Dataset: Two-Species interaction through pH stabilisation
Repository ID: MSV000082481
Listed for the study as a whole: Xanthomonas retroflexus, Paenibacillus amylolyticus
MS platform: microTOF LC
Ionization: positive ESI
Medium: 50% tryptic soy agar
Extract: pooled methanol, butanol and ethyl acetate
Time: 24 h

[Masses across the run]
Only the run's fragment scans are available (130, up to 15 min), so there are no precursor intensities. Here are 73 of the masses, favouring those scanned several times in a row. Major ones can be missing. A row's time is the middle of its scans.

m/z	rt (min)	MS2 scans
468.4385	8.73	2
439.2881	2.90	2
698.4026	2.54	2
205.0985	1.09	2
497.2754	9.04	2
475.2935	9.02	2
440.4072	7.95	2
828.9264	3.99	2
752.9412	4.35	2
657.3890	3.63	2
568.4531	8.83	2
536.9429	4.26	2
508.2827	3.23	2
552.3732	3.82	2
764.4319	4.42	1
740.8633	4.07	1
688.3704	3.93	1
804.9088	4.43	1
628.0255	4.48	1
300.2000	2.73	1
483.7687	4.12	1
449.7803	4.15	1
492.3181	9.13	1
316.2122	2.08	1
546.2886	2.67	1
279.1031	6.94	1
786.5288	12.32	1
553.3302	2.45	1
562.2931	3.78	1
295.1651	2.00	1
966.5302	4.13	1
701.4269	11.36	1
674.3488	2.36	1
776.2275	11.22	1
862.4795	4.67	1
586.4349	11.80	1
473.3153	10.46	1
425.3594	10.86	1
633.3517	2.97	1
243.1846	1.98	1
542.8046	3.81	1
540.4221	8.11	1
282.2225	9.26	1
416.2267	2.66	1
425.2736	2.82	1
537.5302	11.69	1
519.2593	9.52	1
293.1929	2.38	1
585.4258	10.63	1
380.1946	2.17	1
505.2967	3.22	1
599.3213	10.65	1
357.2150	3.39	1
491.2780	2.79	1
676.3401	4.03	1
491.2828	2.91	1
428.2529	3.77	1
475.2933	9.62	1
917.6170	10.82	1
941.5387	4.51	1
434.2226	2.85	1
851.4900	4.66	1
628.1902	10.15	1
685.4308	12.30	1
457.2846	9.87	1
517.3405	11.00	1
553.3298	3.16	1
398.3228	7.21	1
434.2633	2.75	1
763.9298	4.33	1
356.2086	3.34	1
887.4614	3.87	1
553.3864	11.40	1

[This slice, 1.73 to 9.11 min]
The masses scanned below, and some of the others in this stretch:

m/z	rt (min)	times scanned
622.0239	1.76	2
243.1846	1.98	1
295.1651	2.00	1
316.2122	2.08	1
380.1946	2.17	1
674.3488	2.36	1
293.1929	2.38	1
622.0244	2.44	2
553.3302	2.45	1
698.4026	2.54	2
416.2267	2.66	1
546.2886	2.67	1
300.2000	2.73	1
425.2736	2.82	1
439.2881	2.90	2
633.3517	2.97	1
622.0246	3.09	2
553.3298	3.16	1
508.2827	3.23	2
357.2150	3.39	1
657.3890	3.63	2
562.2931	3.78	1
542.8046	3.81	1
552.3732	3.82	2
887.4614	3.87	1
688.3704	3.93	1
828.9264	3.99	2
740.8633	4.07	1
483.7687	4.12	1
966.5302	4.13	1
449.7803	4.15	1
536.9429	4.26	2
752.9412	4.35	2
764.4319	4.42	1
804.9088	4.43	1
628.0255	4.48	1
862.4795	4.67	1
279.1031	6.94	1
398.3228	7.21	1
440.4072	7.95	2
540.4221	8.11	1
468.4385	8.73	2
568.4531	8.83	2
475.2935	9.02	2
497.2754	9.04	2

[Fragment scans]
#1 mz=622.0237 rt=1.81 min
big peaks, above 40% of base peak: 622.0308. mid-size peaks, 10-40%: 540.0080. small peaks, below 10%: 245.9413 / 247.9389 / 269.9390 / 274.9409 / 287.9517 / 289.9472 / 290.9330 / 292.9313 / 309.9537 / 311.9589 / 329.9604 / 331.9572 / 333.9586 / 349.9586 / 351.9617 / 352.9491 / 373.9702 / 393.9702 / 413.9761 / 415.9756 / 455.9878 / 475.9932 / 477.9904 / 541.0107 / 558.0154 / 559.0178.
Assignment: Likely inorganic or metal-containing ion. This scan alone may not settle the call.

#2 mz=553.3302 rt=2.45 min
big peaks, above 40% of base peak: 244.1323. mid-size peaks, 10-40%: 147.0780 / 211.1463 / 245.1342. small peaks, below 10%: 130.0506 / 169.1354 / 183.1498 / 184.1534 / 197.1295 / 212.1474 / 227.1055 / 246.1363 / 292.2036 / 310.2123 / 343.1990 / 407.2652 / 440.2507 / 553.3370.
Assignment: Assigned ions: 211.1463 C11H19N2O2+, 183.1498 C10H19N2O+, 147.0780 C5H11N2O3+. Tentatively CC(C)CC(N)C(=O)N1CCCC1C(=O)NC(C(=O)N1CCCC1C(=O)NC(CCC(N)=O)C(=O)O)C(C)C or a related isomer (C26H44N6O7, [M+H]+).

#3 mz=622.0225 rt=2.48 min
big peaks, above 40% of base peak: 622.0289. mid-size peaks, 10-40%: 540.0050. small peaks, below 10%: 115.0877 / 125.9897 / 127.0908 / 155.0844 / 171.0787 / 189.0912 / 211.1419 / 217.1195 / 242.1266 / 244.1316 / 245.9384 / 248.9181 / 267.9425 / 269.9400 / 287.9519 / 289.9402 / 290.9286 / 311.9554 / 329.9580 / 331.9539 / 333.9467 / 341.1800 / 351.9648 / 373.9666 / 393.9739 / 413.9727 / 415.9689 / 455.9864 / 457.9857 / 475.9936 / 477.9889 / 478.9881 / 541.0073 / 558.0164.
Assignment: Likely inorganic or metal-containing ion. This scan alone may not settle the call.

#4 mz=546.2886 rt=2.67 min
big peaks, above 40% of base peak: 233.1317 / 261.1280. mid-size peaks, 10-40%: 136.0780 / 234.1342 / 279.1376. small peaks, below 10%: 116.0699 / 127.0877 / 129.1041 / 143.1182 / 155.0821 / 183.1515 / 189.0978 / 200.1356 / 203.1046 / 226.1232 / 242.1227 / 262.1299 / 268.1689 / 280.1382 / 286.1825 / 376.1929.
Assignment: Tentatively CC(N)C(=O)NC(C(=O)N1CCCC1C(=O)NC(Cc1ccc(O)cc1)C(=O)N1CCCC1C(=O)O)C(C)C or a related isomer (C27H39N5O7, [M+H]+). Class: Polypeptides.

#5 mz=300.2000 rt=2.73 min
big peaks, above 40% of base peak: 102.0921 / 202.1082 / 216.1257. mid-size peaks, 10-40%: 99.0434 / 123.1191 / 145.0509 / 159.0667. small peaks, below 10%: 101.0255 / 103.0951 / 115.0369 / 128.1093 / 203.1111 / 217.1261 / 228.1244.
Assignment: Reads as magnesium adduct ion (MgC12H31NO4Na+).

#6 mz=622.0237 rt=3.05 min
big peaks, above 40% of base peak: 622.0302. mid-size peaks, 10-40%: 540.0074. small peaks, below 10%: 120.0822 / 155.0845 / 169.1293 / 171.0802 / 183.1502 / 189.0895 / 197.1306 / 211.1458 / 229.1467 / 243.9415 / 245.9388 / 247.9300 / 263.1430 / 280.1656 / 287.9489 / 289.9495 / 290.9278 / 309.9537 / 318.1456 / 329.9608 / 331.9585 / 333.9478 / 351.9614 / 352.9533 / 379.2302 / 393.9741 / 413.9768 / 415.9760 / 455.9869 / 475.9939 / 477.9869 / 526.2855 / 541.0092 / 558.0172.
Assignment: Likely inorganic or metal-containing ion. This scan alone may not settle the call.

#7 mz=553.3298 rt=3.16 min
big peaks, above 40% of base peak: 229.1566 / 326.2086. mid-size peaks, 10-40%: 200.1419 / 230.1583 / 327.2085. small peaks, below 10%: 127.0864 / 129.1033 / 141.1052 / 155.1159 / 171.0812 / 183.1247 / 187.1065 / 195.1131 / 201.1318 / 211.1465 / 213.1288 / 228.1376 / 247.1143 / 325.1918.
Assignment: Assigned ions: 327.2085 C20H27N2O2+, 229.1566 C11H21N2O3+, 211.1465 C11H19N2O2+, 195.1131 C10H15N2O2+. Tentatively CCC(C)C(NC(=O)C(N)CC(N)=O)C(=O)N1CCCC1C(=O)N1CCCC1C(=O)NC(CC(C)C)C(=O)O or a related isomer (C26H44N6O7, [M+H]+). Class: Polypeptides.
Structure candidates for C26H44N6O7 [M+H]+, most likely first: CCC(C)C(NC(=O)C(N)CC(N)=O)C(=O)N1CCCC1C(=O)N1CCCC1C(=O)NC(CC(C)C)C(=O)O (0.08); CC(C)CC(NC(=O)C1CCCN1C(=O)C1CCCN1C(=O)C(NC(=O)C(N)CCC(N)=O)C(C)C)C(=O)O (in silico) (0.07); CCC(C)C(NC(=O)C1CCCN1C(=O)C1CCCN1C(=O)C(NC(=O)C(N)CC(N)=O)C(C)CC)C(=O)O (in silico) (0.04); not listed (0.81)

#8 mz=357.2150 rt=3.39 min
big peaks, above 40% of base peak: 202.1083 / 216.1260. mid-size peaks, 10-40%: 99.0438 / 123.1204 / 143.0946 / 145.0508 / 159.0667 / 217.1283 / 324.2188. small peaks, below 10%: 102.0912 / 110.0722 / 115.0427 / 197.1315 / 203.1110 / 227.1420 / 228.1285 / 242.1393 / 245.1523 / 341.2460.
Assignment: Reads as magnesium adduct ion (MgC17H34N2O2Cl+).

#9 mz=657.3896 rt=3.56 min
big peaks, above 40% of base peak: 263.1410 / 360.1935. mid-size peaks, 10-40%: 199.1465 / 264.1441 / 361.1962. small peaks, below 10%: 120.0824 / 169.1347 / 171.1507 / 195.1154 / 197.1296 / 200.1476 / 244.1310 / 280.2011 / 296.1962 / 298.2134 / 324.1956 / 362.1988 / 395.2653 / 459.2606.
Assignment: Fragments: 263.1410 C14H19N2O3+, 199.1465 C10H19N2O2+, 171.1507 C9H19N2O+. Likely CC(C)C(N)C(=O)NC(C(=O)NC(C(=O)N1CCCC1C(=O)N1CCCC1C(=O)NC(Cc1ccccc1)C(=O)O)C(C)C)C(C)C or a close isomer (C34H52N6O7, [M+H]+). Class: Polypeptides.

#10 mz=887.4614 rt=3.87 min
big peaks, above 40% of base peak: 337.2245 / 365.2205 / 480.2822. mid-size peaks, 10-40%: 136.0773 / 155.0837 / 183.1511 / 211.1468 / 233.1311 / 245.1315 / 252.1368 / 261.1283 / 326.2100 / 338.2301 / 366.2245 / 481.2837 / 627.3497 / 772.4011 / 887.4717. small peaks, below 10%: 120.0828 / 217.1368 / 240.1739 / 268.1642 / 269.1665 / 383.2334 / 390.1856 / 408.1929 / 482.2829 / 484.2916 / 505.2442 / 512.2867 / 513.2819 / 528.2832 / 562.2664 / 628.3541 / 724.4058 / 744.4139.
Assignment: C46H63N8O10+; most likely C46H62N8O10 as [M+H]+. No structure assigned. Class: Carboxylic acids and derivatives.

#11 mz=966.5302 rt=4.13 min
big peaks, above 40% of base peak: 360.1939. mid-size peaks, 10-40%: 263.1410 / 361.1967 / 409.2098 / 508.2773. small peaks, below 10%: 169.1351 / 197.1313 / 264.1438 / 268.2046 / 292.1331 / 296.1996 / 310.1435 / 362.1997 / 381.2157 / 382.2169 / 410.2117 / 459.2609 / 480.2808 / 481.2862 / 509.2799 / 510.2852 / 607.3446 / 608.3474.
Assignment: Tentative composition C48H72N9O12+. This scan alone may not settle the call.

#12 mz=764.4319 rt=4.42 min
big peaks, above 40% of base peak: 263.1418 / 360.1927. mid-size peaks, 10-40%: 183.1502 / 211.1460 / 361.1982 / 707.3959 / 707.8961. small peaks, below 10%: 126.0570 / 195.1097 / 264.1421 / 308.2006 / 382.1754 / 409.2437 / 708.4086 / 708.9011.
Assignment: C38H59N7NaO8+; most likely C38H59N7O8 as [M+Na]+. No structure assigned. This ion alone may not settle the call.

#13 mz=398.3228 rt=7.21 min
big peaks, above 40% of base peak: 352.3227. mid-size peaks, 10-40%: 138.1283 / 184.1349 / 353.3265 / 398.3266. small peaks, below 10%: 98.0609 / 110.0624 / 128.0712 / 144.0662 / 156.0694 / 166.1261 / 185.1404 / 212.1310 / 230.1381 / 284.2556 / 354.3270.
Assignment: Tentative composition C23H44NO4+.

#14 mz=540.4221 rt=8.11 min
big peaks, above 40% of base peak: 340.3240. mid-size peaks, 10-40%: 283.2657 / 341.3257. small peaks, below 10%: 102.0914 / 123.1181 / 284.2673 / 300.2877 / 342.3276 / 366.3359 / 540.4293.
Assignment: Tentative composition C31H58NO6+. This scan alone may not settle the call.
Structure candidates for C31H57NO6 [M+H]+, most likely first: CCCCCCCCCCCCCCCC(=O)OCCN1C(C)(C)CC(OC(=O)CCC(=O)O)CC1(C)C (in silico) (0.16); not listed (0.84)

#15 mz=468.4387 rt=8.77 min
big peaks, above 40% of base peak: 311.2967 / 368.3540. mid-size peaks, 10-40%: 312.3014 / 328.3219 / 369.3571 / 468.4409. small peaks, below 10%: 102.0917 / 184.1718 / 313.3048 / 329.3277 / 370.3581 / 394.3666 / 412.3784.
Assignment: Fragments: 368.3540 C23H46NO2+, 328.3219 C20H42NO2+, 311.2967 C20H39O2+, 102.0917 C5H12NO+. Tentatively CCCCCCCCCCCCCCCCCC(=O)OCCN1C(C)(C)CC(O)CC1(C)C or a related isomer (C29H57NO3, [M+H]+). Class: Fatty Acyls.

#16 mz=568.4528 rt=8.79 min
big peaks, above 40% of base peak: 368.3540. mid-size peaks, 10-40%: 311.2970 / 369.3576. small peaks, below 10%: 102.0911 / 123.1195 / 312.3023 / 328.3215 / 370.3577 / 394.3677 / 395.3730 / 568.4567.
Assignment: Fragment formulas: 368.3540 C23H46NO2+, 311.2970 C20H39O2+, 102.0911 C5H12NO+. C33H62NO6+; most likely C33H61NO6 as [M+H]+. No structure assigned.
Structure candidates for C33H61NO6 [M+H]+, most likely first: CCCCCCCCCCCCCCCCCC(=O)OCCN1C(C)(C)CC(OC(=O)CCC(=O)O)CC1(C)C (in silico) (0.21); not listed (0.79)

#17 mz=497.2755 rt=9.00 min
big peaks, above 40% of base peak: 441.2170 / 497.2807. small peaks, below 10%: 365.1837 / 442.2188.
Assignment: Mass differences fit C4H8 to 441.2170. Tentatively bis(2,4-ditert-butylphenyl) hydrogen phosphate, CC(C)(C)c1ccc(OP(=O)(O)Oc2ccc(C(C)(C)C)cc2C(C)(C)C)c(C(C)(C)C)c1 (C28H43O4P, [M+Na]+). Class: Organic phosphoric acids and derivatives. This ion alone may not settle the call.

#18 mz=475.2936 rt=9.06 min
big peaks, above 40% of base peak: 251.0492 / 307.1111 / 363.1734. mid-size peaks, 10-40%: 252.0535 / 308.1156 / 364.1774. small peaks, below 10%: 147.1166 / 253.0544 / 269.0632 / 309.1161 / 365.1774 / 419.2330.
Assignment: Elutes with scan 17, and together they fit one molecule, C28H43O4P, as [M+Na]+ there and [M+H]+ here. Assigned product ions: 363.1734 C20H28O4P+, 307.1111 C16H20O4P+. Likely bis(2,4-ditert-butylphenyl) hydrogen phosphate, CC(C)(C)c1ccc(OP(=O)(O)Oc2ccc(C(C)(C)C)cc2C(C)(C)C)c(C(C)(C)C)c1 (C28H43O4P, [M+H]+). Class: Organic phosphoric acids and derivatives.
Structure candidates for C28H43O4P [M+H]+, most likely first: bis(2,4-ditert-butylphenyl) hydrogen phosphate, CC(C)(C)c1ccc(OP(=O)(O)Oc2ccc(C(C)(C)C)cc2C(C)(C)C)c(C(C)(C)C)c1 (0.71); not listed (0.29)

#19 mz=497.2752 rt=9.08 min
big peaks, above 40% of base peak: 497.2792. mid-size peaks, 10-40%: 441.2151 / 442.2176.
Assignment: Comes out with scan 18, and the two masses fit one molecule, C28H43O4P, as [M+H]+ there and [M+Na]+ here. Mass differences fit C4H8 to 441.2151. Tentatively bis(2,4-ditert-butylphenyl) hydrogen phosphate, CC(C)(C)c1ccc(OP(=O)(O)Oc2ccc(C(C)(C)C)cc2C(C)(C)C)c(C(C)(C)C)c1 (C28H43O4P, [M+Na]+). Class: Organic phosphoric acids and derivatives. This ion alone may not settle the call.

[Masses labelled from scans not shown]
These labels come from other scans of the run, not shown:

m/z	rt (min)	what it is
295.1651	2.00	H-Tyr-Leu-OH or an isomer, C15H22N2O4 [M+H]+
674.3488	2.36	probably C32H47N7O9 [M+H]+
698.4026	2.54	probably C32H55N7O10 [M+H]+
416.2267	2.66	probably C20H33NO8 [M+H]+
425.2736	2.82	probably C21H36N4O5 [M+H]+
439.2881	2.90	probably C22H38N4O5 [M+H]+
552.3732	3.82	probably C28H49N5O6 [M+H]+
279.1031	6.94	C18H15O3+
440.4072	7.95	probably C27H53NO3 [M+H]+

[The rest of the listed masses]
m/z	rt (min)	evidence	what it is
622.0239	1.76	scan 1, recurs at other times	probably an inorganic or metal-containing ion (perhaps background, or a peak's tail)
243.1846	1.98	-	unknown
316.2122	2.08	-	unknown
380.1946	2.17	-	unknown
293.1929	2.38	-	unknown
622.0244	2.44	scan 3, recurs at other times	probably an inorganic or metal-containing ion (perhaps background, or a peak's tail)
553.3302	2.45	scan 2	tentatively CC(C)CC(N)C(=O)N1CCCC1C(=O)NC(C(=O)N1CCCC1C(=O)NC(CCC(N)=O)C(=O)O)C(C)C or an isomer, C26H44N6O7 [M+H]+
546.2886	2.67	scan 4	tentatively CC(N)C(=O)NC(C(=O)N1CCCC1C(=O)NC(Cc1ccc(O)cc1)C(=O)N1CCCC1C(=O)O)C(C)C or an isomer, C27H39N5O7 [M+H]+
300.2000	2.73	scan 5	probably a magnesium adduct ion
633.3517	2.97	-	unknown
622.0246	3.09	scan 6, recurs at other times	probably an inorganic or metal-containing ion (perhaps background, or a peak's tail)
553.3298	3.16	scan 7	tentatively CCC(C)C(NC(=O)C(N)CC(N)=O)C(=O)N1CCCC1C(=O)N1CCCC1C(=O)NC(CC(C)C)C(=O)O or an isomer, C26H44N6O7 [M+H]+
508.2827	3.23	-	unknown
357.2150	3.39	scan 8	probably a magnesium adduct ion
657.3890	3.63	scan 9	likely CC(C)C(N)C(=O)NC(C(=O)NC(C(=O)N1CCCC1C(=O)N1CCCC1C(=O)NC(Cc1ccccc1)C(=O)O)C(C)C)C(C)C or an isomer, C34H52N6O7 [M+H]+
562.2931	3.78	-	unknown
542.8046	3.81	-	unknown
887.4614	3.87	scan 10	probably C46H62N8O10 [M+H]+
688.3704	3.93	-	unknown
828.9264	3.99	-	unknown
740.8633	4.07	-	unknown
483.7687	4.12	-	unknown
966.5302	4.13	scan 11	tentatively C48H72N9O12+
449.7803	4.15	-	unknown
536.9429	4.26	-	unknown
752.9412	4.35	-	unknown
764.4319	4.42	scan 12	probably C38H59N7O8 [M+Na]+
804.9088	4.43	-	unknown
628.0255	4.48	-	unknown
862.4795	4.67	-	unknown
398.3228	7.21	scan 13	tentatively C23H44NO4+
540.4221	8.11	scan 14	tentatively C31H58NO6+
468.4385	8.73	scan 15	tentatively CCCCCCCCCCCCCCCCCC(=O)OCCN1C(C)(C)CC(O)CC1(C)C or an isomer, C29H57NO3 [M+H]+, usually a lab contaminant
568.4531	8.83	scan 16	probably C33H61NO6 [M+H]+
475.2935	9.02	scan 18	likely bis(2,4-ditert-butylphenyl) hydrogen phosphate, C28H43O4P [M+H]+, usually a lab contaminant
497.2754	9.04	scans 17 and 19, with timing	probably [M+Na]+ of the molecule that gives 475.2935 (C28H43O4P), usually a lab contaminant

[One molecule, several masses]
- At 9.02 min, 2 masses probably come from one molecule, likely bis(2,4-ditert-butylphenyl) hydrogen phosphate (C28H43O4P), usually a lab contaminant: 475.2935 [M+H]+ and 497.2754 [M+Na]+.